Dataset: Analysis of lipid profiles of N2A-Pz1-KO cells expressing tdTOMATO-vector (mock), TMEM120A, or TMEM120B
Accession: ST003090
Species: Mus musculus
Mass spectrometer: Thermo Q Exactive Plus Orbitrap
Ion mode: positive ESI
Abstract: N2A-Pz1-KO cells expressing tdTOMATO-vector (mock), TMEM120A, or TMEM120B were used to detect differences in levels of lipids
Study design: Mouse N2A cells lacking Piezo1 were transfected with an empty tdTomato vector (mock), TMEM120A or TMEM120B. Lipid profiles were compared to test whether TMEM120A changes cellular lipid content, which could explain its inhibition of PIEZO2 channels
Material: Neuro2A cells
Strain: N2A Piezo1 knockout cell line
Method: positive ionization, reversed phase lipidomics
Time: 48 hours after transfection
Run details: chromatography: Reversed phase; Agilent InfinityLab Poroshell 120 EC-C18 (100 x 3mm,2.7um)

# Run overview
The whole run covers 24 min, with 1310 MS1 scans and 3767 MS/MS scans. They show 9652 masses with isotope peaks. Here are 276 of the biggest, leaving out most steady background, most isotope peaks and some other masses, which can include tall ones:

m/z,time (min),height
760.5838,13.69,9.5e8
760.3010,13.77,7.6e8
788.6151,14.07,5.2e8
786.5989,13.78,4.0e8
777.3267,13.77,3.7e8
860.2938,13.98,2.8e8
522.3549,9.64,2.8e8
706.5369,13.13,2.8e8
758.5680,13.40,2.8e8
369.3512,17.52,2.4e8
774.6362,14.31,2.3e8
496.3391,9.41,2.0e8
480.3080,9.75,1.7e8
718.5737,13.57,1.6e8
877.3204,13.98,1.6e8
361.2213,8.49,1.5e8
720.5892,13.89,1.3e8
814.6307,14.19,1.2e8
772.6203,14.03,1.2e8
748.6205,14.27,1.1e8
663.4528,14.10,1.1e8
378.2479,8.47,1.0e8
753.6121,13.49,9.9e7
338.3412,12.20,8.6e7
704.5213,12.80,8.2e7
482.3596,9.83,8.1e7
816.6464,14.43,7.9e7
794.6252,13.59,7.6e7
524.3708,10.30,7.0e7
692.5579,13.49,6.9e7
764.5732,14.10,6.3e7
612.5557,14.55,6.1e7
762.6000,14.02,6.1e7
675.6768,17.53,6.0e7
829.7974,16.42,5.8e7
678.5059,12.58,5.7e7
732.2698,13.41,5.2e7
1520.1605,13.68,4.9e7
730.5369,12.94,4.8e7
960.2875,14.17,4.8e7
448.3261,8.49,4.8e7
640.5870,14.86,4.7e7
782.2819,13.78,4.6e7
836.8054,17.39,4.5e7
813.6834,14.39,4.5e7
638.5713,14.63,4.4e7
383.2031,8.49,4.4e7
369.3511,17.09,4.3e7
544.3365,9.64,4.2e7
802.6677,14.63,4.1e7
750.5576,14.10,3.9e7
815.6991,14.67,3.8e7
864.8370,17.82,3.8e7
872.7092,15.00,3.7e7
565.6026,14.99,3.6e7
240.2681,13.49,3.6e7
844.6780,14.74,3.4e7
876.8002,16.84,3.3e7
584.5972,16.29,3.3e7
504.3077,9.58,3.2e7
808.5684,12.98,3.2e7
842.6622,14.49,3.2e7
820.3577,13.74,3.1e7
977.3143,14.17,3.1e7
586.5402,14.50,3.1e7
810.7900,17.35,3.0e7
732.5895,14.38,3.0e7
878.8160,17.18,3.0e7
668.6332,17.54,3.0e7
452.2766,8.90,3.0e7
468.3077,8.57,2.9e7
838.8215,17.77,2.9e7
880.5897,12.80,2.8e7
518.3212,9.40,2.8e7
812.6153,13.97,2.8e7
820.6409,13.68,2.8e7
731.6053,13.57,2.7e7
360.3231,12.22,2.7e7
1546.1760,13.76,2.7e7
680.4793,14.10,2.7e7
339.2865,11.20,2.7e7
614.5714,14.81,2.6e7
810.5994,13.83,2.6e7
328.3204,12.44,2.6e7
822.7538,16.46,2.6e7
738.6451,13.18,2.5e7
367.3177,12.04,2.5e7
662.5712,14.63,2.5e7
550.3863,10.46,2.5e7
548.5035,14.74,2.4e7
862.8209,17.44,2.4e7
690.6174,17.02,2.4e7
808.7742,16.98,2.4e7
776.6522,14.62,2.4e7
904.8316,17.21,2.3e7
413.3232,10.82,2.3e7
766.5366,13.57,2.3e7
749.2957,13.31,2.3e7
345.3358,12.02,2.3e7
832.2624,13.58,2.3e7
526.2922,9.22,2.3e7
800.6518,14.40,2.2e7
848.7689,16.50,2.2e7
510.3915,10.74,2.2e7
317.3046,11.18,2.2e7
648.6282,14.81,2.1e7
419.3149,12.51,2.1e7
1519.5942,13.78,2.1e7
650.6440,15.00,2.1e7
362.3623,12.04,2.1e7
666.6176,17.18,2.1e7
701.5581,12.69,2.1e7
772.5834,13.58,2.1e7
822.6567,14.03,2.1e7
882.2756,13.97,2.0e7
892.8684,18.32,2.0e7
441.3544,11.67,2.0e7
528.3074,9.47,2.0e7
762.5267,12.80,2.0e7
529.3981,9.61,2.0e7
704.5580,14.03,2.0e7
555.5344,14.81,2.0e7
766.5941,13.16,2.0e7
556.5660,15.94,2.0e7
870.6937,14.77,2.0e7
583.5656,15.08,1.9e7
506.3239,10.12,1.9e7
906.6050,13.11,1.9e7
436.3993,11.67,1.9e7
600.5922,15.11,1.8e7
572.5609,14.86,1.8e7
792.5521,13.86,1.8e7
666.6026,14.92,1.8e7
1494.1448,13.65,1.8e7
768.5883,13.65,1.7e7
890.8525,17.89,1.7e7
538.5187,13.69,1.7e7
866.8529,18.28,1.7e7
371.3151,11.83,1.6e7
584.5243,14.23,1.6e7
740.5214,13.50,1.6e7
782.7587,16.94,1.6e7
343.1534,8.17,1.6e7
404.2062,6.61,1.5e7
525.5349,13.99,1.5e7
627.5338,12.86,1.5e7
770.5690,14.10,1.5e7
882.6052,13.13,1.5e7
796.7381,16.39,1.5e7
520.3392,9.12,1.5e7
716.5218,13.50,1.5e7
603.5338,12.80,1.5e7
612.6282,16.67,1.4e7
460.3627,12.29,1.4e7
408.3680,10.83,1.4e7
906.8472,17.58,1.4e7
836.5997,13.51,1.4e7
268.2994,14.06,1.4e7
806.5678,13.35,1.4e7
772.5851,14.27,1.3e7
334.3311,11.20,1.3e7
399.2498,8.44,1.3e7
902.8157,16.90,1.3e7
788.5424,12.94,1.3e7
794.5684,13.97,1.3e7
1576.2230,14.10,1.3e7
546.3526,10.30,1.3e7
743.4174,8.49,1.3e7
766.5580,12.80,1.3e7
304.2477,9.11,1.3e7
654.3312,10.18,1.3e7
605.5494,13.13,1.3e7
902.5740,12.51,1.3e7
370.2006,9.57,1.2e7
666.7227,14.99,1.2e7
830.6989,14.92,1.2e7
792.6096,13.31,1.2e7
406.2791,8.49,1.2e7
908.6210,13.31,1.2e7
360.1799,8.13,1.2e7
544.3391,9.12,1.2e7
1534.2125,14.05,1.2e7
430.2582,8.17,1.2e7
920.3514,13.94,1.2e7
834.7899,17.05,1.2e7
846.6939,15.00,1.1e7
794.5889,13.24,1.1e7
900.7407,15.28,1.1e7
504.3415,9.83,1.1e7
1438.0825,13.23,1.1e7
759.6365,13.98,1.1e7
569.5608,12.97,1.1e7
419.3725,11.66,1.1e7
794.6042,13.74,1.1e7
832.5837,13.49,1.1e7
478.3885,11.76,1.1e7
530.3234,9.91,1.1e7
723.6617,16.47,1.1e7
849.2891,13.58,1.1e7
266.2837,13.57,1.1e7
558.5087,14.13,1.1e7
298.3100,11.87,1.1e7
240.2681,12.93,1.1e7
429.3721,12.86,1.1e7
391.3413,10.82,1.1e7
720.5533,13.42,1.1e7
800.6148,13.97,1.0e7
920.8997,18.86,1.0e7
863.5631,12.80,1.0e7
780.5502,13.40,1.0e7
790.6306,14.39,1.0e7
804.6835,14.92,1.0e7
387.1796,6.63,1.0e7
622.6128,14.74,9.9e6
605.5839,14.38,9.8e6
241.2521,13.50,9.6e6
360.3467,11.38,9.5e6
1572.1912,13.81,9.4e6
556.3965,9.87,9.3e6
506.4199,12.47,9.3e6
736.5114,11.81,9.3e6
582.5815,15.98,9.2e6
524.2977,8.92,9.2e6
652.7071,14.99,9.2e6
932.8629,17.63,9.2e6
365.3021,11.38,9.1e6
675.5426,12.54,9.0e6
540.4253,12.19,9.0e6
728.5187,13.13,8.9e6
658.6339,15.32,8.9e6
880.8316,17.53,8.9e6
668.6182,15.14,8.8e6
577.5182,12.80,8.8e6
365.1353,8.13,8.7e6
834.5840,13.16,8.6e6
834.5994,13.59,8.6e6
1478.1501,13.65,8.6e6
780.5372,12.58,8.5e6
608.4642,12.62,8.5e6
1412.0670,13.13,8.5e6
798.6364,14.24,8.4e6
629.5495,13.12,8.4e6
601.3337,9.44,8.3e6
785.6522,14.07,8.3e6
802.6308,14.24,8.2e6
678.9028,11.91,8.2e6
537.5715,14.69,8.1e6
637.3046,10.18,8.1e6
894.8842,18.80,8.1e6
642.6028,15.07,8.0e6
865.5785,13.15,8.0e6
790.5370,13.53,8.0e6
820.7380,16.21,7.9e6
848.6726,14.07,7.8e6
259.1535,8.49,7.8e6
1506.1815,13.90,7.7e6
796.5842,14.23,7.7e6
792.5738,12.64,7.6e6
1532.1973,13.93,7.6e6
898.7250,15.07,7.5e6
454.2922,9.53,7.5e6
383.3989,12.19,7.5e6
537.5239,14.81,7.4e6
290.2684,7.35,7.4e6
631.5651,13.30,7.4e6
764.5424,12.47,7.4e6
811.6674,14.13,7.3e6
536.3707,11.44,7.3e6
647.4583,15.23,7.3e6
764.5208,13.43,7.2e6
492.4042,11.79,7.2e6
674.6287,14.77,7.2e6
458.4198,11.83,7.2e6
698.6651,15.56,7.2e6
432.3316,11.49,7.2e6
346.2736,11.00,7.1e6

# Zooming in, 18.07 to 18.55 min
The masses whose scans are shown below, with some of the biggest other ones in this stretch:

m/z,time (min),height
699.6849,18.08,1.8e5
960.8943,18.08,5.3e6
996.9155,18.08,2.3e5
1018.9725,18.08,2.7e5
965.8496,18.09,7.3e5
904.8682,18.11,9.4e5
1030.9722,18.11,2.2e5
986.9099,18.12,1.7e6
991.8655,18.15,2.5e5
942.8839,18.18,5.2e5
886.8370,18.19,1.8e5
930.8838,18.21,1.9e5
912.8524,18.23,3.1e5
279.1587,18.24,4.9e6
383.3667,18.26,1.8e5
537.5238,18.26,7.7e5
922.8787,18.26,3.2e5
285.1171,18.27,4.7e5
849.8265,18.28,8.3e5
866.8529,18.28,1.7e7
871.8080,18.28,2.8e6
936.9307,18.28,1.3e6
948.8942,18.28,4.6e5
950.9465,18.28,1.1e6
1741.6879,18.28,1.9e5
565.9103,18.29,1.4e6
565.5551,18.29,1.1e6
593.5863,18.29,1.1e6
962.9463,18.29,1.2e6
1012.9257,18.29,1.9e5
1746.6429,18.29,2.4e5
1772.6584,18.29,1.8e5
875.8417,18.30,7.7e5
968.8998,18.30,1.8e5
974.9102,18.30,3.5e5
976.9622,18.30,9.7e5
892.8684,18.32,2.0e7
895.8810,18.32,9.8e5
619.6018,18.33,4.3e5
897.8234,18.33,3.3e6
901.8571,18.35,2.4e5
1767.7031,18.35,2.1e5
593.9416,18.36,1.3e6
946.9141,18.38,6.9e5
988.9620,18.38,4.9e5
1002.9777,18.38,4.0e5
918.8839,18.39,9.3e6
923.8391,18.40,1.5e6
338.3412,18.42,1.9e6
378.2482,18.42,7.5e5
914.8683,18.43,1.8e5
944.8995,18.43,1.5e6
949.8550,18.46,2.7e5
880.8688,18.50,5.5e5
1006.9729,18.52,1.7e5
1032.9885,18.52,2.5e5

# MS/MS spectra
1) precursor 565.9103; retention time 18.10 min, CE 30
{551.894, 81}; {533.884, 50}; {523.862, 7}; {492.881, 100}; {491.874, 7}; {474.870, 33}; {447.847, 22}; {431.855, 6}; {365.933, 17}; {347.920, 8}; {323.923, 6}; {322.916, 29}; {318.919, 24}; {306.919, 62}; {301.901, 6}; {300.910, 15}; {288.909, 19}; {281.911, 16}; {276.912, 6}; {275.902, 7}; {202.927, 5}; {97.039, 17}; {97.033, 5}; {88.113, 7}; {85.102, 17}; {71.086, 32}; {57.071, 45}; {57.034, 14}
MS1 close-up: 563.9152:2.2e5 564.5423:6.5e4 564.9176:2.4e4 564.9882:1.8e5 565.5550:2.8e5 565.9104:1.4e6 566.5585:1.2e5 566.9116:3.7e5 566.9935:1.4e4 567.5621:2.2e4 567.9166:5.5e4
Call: Reads as inorganic or metal-containing ion. This scan alone may not settle the call. Estimated probability 0.78.

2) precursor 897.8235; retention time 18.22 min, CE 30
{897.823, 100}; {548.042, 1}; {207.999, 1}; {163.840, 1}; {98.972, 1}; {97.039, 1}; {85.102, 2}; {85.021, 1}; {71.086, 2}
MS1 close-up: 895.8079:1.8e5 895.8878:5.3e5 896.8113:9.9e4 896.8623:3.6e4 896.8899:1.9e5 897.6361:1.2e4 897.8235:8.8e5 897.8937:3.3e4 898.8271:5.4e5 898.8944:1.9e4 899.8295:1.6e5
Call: Ion formula C57H110NaO5+; adduct and structure open. Another ion of the same compound would help confirm this.

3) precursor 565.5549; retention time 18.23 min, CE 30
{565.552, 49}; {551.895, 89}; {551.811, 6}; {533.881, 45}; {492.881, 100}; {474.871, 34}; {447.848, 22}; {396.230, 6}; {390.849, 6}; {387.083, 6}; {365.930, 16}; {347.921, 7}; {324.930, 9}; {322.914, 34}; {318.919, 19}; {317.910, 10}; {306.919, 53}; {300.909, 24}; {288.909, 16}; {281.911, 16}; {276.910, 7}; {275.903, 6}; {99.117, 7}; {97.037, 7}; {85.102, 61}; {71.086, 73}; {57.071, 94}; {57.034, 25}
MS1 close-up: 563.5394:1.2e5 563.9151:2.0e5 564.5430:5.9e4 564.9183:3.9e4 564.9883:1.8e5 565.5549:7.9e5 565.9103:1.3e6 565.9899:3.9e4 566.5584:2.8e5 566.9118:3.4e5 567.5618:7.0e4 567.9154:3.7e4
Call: Reads as inorganic or metal-containing ion. Estimated probability 0.80. The spectrum may be mixed.

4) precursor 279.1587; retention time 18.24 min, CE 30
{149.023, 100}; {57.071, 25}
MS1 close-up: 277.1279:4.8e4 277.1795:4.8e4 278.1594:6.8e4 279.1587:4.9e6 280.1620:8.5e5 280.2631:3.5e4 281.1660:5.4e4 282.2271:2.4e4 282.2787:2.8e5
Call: C16H23O4+; most likely C16H22O4 as [M+H]+. No structure assigned. Estimated probability 1.00. Likely class: Benzene and substituted derivatives.
Peak assignments: 149.023: C8H5O3+; 57.071: C4H9+

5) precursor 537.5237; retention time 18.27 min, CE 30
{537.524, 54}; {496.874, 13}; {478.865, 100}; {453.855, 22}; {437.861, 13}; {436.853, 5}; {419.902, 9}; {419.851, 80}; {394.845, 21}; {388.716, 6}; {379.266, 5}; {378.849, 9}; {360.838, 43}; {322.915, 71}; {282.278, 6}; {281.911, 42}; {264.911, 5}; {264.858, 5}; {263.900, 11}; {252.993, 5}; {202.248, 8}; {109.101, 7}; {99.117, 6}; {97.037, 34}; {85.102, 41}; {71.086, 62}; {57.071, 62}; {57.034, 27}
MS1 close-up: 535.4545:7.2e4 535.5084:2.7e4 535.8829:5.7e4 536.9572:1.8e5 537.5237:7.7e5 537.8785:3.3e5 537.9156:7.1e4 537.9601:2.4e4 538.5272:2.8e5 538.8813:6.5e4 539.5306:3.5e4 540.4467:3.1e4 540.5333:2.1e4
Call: By mass alone: 109.101 C8H13+, 99.117 C7H15+, 85.102 C6H13+, 71.086 C5H11+.

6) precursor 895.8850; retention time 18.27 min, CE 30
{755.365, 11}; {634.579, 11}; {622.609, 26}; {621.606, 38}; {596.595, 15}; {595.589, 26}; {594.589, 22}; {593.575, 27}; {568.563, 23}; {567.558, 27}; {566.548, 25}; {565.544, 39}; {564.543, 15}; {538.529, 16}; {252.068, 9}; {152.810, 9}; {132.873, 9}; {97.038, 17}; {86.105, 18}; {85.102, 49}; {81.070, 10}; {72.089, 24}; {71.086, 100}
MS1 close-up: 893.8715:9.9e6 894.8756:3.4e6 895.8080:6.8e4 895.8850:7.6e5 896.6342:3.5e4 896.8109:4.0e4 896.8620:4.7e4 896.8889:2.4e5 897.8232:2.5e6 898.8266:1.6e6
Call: By mass alone: 85.102 C6H13+, 81.070 C6H9+, 71.086 C5H11+.

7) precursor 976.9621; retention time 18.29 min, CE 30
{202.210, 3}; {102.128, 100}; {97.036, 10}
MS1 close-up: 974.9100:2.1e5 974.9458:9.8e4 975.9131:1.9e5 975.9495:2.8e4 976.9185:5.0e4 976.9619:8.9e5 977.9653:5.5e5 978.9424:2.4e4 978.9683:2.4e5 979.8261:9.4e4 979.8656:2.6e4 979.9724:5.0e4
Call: Ion formula probably C63H126NO5+. Estimated probability 0.69.

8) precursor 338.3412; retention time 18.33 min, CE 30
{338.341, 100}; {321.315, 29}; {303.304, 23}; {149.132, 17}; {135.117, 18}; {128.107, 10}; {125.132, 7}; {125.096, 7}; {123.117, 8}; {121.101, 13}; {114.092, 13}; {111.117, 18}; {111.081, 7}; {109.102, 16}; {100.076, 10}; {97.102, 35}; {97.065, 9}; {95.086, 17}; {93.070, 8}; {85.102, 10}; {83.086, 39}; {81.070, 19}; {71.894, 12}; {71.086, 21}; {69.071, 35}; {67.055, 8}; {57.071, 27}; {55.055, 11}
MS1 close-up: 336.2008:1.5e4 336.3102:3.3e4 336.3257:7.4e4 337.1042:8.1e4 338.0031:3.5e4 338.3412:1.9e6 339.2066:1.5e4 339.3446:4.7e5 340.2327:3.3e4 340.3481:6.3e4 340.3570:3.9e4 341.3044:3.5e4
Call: Likely the lipid FA 22:1 amide (C22H43NO, [M+H]+). Estimated probability 0.85.
Peak assignments: 338.341: C22H44NO+ precursor; 149.132: C11H17+; 135.117: C10H15+; 128.107: C7H14NO+; 125.132: C9H17+; 125.096: C8H13O+; 123.117: C9H15+; 121.101: C9H13+; 114.092: C6H12NO+; 111.117: C8H15+; 111.081: C7H11O+; 109.102: C8H13+; 100.076: C5H10NO+; 97.102: C7H13+; 97.065: C6H9O+; 95.086: C7H11+; 93.070: C7H9+; 85.102: C6H13+; 83.086: C6H11+; 81.070: C6H9+; 71.086: C5H11+; 69.071: C5H9+; 67.055: C5H7+; 57.071: C4H9+; 55.055: C4H7+

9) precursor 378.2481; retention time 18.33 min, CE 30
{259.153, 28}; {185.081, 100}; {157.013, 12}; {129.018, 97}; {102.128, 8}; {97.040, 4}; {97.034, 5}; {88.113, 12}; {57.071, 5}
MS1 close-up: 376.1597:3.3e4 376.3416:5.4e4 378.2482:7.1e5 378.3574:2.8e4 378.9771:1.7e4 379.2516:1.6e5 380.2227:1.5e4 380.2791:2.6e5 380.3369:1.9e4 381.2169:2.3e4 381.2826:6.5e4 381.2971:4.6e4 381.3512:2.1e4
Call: Likely Tributyl citrate, CCCCOC(=O)CC(O)(CC(=O)OCCCC)C(=O)OCCCC or a close isomer (C18H32O7, [M+NH4]+). Estimated probability 0.82. Likely class: Carboxylic acids and derivatives.
Peak assignments: 185.081: C9H13O4+; 157.013: C6H5O5+; 129.018: C5H5O4+; 57.071: C4H9+
Chance of each structure for C18H32O7 [M+NH4]+: Tributyl citrate, CCCCOC(=O)CC(O)(CC(=O)OCCCC)C(=O)OCCCC: 0.40; tris(2-methylpropyl) 2-hydroxypropane-1,2,3-tricarboxylate, CC(C)COC(=O)CC(O)(CC(=O)OCC(C)C)C(=O)OCC(C)C: 0.04; something else: 0.56

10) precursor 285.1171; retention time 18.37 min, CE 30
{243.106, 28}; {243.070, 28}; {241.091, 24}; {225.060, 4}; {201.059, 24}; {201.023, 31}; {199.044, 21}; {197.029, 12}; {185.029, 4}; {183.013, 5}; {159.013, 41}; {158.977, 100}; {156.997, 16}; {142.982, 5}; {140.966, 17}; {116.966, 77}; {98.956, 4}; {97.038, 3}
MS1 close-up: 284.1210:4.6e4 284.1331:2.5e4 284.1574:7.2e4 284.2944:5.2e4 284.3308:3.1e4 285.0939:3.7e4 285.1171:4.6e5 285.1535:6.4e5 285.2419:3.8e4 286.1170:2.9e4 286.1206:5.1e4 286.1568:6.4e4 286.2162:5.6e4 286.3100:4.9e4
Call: No confident match or formula. The spectrum may be mixed.

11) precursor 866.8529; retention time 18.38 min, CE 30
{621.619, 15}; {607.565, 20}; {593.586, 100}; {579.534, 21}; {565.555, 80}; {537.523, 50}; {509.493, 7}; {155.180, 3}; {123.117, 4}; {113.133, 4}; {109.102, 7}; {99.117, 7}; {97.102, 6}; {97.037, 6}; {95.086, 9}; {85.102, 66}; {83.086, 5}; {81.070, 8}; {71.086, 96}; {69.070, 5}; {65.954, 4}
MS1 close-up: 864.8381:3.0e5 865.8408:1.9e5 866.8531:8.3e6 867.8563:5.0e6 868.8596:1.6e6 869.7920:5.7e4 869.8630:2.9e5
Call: Ion formula probably C55H112NO5+.

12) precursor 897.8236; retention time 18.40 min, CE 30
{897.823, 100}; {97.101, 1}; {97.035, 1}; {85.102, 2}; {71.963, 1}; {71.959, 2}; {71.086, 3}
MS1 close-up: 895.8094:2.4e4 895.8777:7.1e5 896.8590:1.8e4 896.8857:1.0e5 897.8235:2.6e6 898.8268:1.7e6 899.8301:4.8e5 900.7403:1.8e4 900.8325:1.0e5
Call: Ion formula probably C57H110NaO5+.
Peak assignments: 897.823: C57H110NaO5+ precursor; 97.101: C7H13+; 85.102: C6H13+; 71.086: C5H11+

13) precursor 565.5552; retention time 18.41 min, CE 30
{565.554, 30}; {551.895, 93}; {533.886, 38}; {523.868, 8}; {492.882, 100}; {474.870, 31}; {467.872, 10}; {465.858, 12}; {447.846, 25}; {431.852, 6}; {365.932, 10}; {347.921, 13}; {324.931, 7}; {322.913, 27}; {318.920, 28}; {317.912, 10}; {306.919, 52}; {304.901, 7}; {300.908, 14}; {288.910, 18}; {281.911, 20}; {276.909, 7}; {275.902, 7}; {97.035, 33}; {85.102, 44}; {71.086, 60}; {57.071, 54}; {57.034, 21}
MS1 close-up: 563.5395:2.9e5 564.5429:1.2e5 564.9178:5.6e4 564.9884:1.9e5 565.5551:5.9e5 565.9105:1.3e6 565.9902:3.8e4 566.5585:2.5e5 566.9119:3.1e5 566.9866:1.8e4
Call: Reads as inorganic or metal-containing ion. Estimated probability 0.80. The spectrum may be mixed.

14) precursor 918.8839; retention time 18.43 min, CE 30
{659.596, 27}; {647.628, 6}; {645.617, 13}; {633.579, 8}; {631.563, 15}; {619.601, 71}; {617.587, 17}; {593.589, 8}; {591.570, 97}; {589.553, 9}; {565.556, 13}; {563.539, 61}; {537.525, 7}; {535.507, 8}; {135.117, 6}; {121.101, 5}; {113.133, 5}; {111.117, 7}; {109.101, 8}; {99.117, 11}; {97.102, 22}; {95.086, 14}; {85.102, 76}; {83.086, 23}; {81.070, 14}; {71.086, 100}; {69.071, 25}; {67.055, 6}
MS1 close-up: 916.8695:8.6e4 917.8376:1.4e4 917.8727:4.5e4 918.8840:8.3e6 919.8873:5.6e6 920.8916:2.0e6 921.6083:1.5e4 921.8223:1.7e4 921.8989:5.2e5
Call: C59H116NO5+; most likely C59H112O5 as [M+NH4]+. No structure assigned. Estimated probability 0.97.
Peak assignments: 617.587: C41H77O3+; 593.589: C39H77O3+; 565.556: C37H73O3+; 537.525: C35H69O3+; 135.117: C10H15+; 121.101: C9H13+; 113.133: C8H17+; 111.117: C8H15+; 109.101: C8H13+; 99.117: C7H15+; 97.102: C7H13+; 95.086: C7H11+; 85.102: C6H13+; 83.086: C6H11+; 81.070: C6H9+; 71.086: C5H11+; 69.071: C5H9+; 67.055: C5H7+

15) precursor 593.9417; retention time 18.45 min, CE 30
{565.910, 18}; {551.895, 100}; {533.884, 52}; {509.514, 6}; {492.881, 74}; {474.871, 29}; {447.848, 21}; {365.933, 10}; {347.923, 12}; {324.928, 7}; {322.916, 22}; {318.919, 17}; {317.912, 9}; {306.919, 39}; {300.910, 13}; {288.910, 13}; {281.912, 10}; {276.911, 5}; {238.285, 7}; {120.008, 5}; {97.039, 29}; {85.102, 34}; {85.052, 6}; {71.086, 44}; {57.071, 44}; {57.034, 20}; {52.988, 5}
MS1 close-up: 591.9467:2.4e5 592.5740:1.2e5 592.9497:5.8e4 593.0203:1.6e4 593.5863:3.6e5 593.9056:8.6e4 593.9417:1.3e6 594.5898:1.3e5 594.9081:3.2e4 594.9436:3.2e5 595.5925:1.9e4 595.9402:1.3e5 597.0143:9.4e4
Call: Reads as inorganic or metal-containing ion. Estimated probability 0.80.

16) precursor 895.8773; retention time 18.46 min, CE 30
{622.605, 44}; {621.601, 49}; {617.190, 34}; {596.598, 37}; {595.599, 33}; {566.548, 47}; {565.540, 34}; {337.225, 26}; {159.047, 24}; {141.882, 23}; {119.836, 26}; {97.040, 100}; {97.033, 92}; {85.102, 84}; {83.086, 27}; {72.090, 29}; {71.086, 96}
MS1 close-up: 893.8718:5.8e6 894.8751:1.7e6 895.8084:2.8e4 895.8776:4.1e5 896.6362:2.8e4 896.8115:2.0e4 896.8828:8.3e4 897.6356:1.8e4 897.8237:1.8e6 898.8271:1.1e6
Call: By mass alone: 85.102 C6H13+, 83.086 C6H11+, 71.086 C5H11+.

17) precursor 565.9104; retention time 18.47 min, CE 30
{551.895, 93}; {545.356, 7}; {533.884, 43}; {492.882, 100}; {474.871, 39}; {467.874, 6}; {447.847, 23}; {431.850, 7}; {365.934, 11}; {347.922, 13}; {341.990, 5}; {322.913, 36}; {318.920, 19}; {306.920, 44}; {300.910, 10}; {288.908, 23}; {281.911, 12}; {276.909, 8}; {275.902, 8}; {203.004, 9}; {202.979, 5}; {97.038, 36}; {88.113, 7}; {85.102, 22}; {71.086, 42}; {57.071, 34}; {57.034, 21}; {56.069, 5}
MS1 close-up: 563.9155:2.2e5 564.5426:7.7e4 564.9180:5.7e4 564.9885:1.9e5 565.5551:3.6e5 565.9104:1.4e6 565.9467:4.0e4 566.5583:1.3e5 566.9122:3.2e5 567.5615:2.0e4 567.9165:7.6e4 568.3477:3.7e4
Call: Reads as inorganic or metal-containing ion. Estimated probability 0.80.

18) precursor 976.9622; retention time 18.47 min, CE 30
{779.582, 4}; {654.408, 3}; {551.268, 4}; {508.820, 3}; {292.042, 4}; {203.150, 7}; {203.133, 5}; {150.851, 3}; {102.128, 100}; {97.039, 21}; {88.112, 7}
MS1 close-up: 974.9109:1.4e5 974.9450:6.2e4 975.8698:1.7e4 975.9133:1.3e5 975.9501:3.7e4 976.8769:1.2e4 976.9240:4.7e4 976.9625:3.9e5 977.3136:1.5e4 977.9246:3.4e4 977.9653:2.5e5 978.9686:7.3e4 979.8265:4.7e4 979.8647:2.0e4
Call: By mass alone: 102.128 C6H16N+, 88.112 C5H14N+.

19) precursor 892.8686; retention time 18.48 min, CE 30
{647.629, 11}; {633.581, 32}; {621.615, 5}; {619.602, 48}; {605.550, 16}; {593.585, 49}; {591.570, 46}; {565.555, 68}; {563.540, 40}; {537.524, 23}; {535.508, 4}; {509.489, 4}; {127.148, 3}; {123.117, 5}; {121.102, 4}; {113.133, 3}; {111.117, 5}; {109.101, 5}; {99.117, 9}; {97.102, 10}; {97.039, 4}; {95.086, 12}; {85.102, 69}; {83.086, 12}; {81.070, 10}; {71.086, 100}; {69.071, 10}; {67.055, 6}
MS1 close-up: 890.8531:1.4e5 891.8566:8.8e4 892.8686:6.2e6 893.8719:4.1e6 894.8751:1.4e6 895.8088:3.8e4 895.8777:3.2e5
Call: This mass peaks at the same time as that of scan 2, and together they fit one molecule, C57H110O5, as [M+Na]+ there and [M+NH4]+ here. So this ion is probably C57H114NO5+.

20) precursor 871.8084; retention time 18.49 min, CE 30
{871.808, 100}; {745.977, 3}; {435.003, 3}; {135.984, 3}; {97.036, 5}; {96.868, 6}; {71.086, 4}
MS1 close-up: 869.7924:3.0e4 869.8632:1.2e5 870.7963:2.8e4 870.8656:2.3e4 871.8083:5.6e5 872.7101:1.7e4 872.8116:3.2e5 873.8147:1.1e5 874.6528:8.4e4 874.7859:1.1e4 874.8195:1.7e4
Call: Elutes with scan 11, and together they fit one molecule, C55H108O5, as [M+NH4]+ there and [M+Na]+ here. The ion is then C55H108NaO5+.

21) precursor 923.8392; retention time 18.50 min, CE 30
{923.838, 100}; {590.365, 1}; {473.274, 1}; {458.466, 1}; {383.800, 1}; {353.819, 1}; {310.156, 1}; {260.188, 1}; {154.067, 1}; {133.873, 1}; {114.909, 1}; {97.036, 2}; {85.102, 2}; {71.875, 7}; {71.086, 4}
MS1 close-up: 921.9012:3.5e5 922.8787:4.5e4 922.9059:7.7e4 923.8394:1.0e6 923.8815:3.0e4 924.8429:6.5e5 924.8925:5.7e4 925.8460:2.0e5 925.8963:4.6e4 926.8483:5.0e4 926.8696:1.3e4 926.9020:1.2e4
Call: Appears at about the same time as scan 14, and together they fit one molecule, C59H112O5, as [M+NH4]+ there and [M+Na]+ here. That would make the ion C59H112NaO5+.

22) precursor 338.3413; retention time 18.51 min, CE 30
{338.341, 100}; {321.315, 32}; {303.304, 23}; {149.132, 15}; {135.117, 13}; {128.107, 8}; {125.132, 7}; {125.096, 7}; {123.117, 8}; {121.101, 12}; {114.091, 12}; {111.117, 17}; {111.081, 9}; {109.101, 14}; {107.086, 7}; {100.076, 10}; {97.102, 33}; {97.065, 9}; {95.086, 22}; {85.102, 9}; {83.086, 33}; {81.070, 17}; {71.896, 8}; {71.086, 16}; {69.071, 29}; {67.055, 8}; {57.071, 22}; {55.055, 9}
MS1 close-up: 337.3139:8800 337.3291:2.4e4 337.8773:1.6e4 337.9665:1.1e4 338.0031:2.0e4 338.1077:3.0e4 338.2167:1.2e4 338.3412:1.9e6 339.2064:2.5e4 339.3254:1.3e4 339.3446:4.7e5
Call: Likely the lipid FA 22:1 amide (C22H43NO, [M+H]+). Estimated probability 0.85.
Peak assignments: 338.341: C22H44NO+ precursor; 303.304: C22H39+; 149.132: C11H17+; 135.117: C10H15+; 128.107: C7H14NO+; 125.132: C9H17+; 125.096: C8H13O+; 123.117: C9H15+; 121.101: C9H13+; 114.091: C6H12NO+; 111.117: C8H15+; 111.081: C7H11O+; 109.101: C8H13+; 107.086: C8H11+; 100.076: C5H10NO+; 97.102: C7H13+; 97.065: C6H9O+; 95.086: C7H11+; 85.102: C6H13+; 83.086: C6H11+; 81.070: C6H9+; 71.086: C5H11+; 69.071: C5H9+; 67.055: C5H7+; 57.071: C4H9+; 55.055: C4H7+

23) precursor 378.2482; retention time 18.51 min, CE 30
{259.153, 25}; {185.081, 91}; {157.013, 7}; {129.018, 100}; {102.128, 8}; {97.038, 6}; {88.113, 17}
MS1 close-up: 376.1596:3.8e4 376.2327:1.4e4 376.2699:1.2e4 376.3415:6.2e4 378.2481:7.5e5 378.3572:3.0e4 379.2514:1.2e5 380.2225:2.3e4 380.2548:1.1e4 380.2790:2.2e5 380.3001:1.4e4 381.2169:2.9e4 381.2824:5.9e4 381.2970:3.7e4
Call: Likely Tributyl citrate, CCCCOC(=O)CC(O)(CC(=O)OCCCC)C(=O)OCCCC or a close isomer (C18H32O7, [M+NH4]+). Estimated probability 0.82. Likely class: Carboxylic acids and derivatives.
Peak assignments: 185.081: C9H13O4+; 157.013: C6H5O5+; 129.018: C5H5O4+
Chance of each structure for C18H32O7 [M+NH4]+: Tributyl citrate, CCCCOC(=O)CC(O)(CC(=O)OCCCC)C(=O)OCCCC: 0.40; tris(2-methylpropyl) 2-hydroxypropane-1,2,3-tricarboxylate, CC(C)COC(=O)CC(O)(CC(=O)OCC(C)C)C(=O)OCC(C)C: 0.04; something else: 0.56

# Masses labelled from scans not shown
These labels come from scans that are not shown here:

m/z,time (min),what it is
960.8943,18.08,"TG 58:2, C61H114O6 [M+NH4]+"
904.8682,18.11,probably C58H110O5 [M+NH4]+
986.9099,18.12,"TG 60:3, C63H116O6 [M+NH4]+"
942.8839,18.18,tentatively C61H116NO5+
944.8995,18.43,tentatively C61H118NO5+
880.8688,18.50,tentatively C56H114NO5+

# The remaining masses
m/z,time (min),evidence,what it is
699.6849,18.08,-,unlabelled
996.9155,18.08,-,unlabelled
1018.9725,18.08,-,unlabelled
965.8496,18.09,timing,probably [M+Na]+ of the molecule that gives 960.8943 (TG 58:2)
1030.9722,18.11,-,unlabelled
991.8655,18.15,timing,probably [M+Na]+ of the molecule that gives 986.9099 (TG 60:3)
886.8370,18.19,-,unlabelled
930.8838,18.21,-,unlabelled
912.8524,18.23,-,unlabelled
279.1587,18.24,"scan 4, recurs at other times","probably C16H22O4 [M+H]+ (perhaps background, or a peak's tail)"
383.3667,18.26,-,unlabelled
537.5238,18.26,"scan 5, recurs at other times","unlabelled (perhaps background, or a peak's tail)"
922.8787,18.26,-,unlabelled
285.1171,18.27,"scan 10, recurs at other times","unlabelled (perhaps background, or a peak's tail)"
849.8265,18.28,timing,probably [M+H]+ of the molecule that gives 866.8529 (tentatively C55H108O5)
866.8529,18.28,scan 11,"tentatively C55H112NO5+, which with 849.8265 and 871.8080 fits [M+NH4]+ of C55H108O5"
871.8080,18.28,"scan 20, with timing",probably [M+Na]+ of the molecule that gives 866.8529 (tentatively C55H108O5)
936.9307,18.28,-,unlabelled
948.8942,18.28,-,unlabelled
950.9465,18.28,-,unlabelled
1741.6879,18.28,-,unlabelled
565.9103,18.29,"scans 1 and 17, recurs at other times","probably an inorganic or metal-containing ion (perhaps background, or a peak's tail)"
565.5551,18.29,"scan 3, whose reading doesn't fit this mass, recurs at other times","unlabelled (perhaps background, or a peak's tail)"
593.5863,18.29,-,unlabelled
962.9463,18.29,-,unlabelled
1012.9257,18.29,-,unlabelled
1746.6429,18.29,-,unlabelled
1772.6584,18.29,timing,probably [2M+Na]+ of the molecule that gives 892.8684 (tentatively C57H110O5)
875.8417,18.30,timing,probably [M+H]+ of the molecule that gives 892.8684 (tentatively C57H110O5)
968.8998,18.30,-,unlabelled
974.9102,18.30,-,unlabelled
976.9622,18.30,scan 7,tentatively C63H126NO5+
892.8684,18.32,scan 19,"tentatively C57H114NO5+, which with 875.8417, 897.8234, 1772.6584 and 1767.7031 fits [M+NH4]+ of C57H110O5"
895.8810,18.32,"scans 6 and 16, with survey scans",probably an isotope peak of 892.8684
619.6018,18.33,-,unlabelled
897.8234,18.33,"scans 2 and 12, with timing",probably [M+Na]+ of the molecule that gives 892.8684 (tentatively C57H110O5)
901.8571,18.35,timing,probably [M+H]+ of the molecule that gives 918.8839 (C59H112O5)
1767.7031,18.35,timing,probably [2M+NH4]+ of the molecule that gives 892.8684 (tentatively C57H110O5)
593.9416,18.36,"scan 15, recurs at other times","probably an inorganic or metal-containing ion (perhaps background, or a peak's tail)"
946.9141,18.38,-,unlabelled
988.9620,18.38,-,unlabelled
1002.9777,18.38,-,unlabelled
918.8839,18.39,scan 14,probably C59H112O5 [M+NH4]+
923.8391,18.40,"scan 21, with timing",probably [M+Na]+ of the molecule that gives 918.8839 (C59H112O5)
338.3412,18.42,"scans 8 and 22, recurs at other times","likely FA 22:1 amide, C22H43NO [M+H]+, usually a lab contaminant (perhaps background, or a peak's tail)"
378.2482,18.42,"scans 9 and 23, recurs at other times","likely Tributyl citrate or an isomer, C18H32O7 [M+NH4]+, usually a lab contaminant (perhaps background, or a peak's tail)"
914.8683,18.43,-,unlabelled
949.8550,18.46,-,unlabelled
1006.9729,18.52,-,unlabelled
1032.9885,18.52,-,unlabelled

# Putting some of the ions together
- At 18.08 min, 2 masses probably come from one molecule, TG 58:2 (C61H114O6): 960.8943 [M+NH4]+ and 965.8496 [M+Na]+.
- At 18.12 min, 2 masses probably come from one molecule, TG 60:3 (C63H116O6): 986.9099 [M+NH4]+ and 991.8655 [M+Na]+.
- At 18.28 min, 3 masses probably come from one molecule, C55H108O5: 866.8529 [M+NH4]+, 849.8265 [M+H]+ and 871.8080 [M+Na]+.
- At 18.32 min, 5 masses probably come from one molecule, C57H110O5: 892.8684 [M+NH4]+, 875.8417 [M+H]+, 897.8234 [M+Na]+, 1772.6584 [2M+Na]+ and 1767.7031 [2M+NH4]+.
- At 18.39 min, 3 masses probably come from one molecule, C59H112O5: 918.8839 [M+NH4]+, 901.8571 [M+H]+ and 923.8391 [M+Na]+.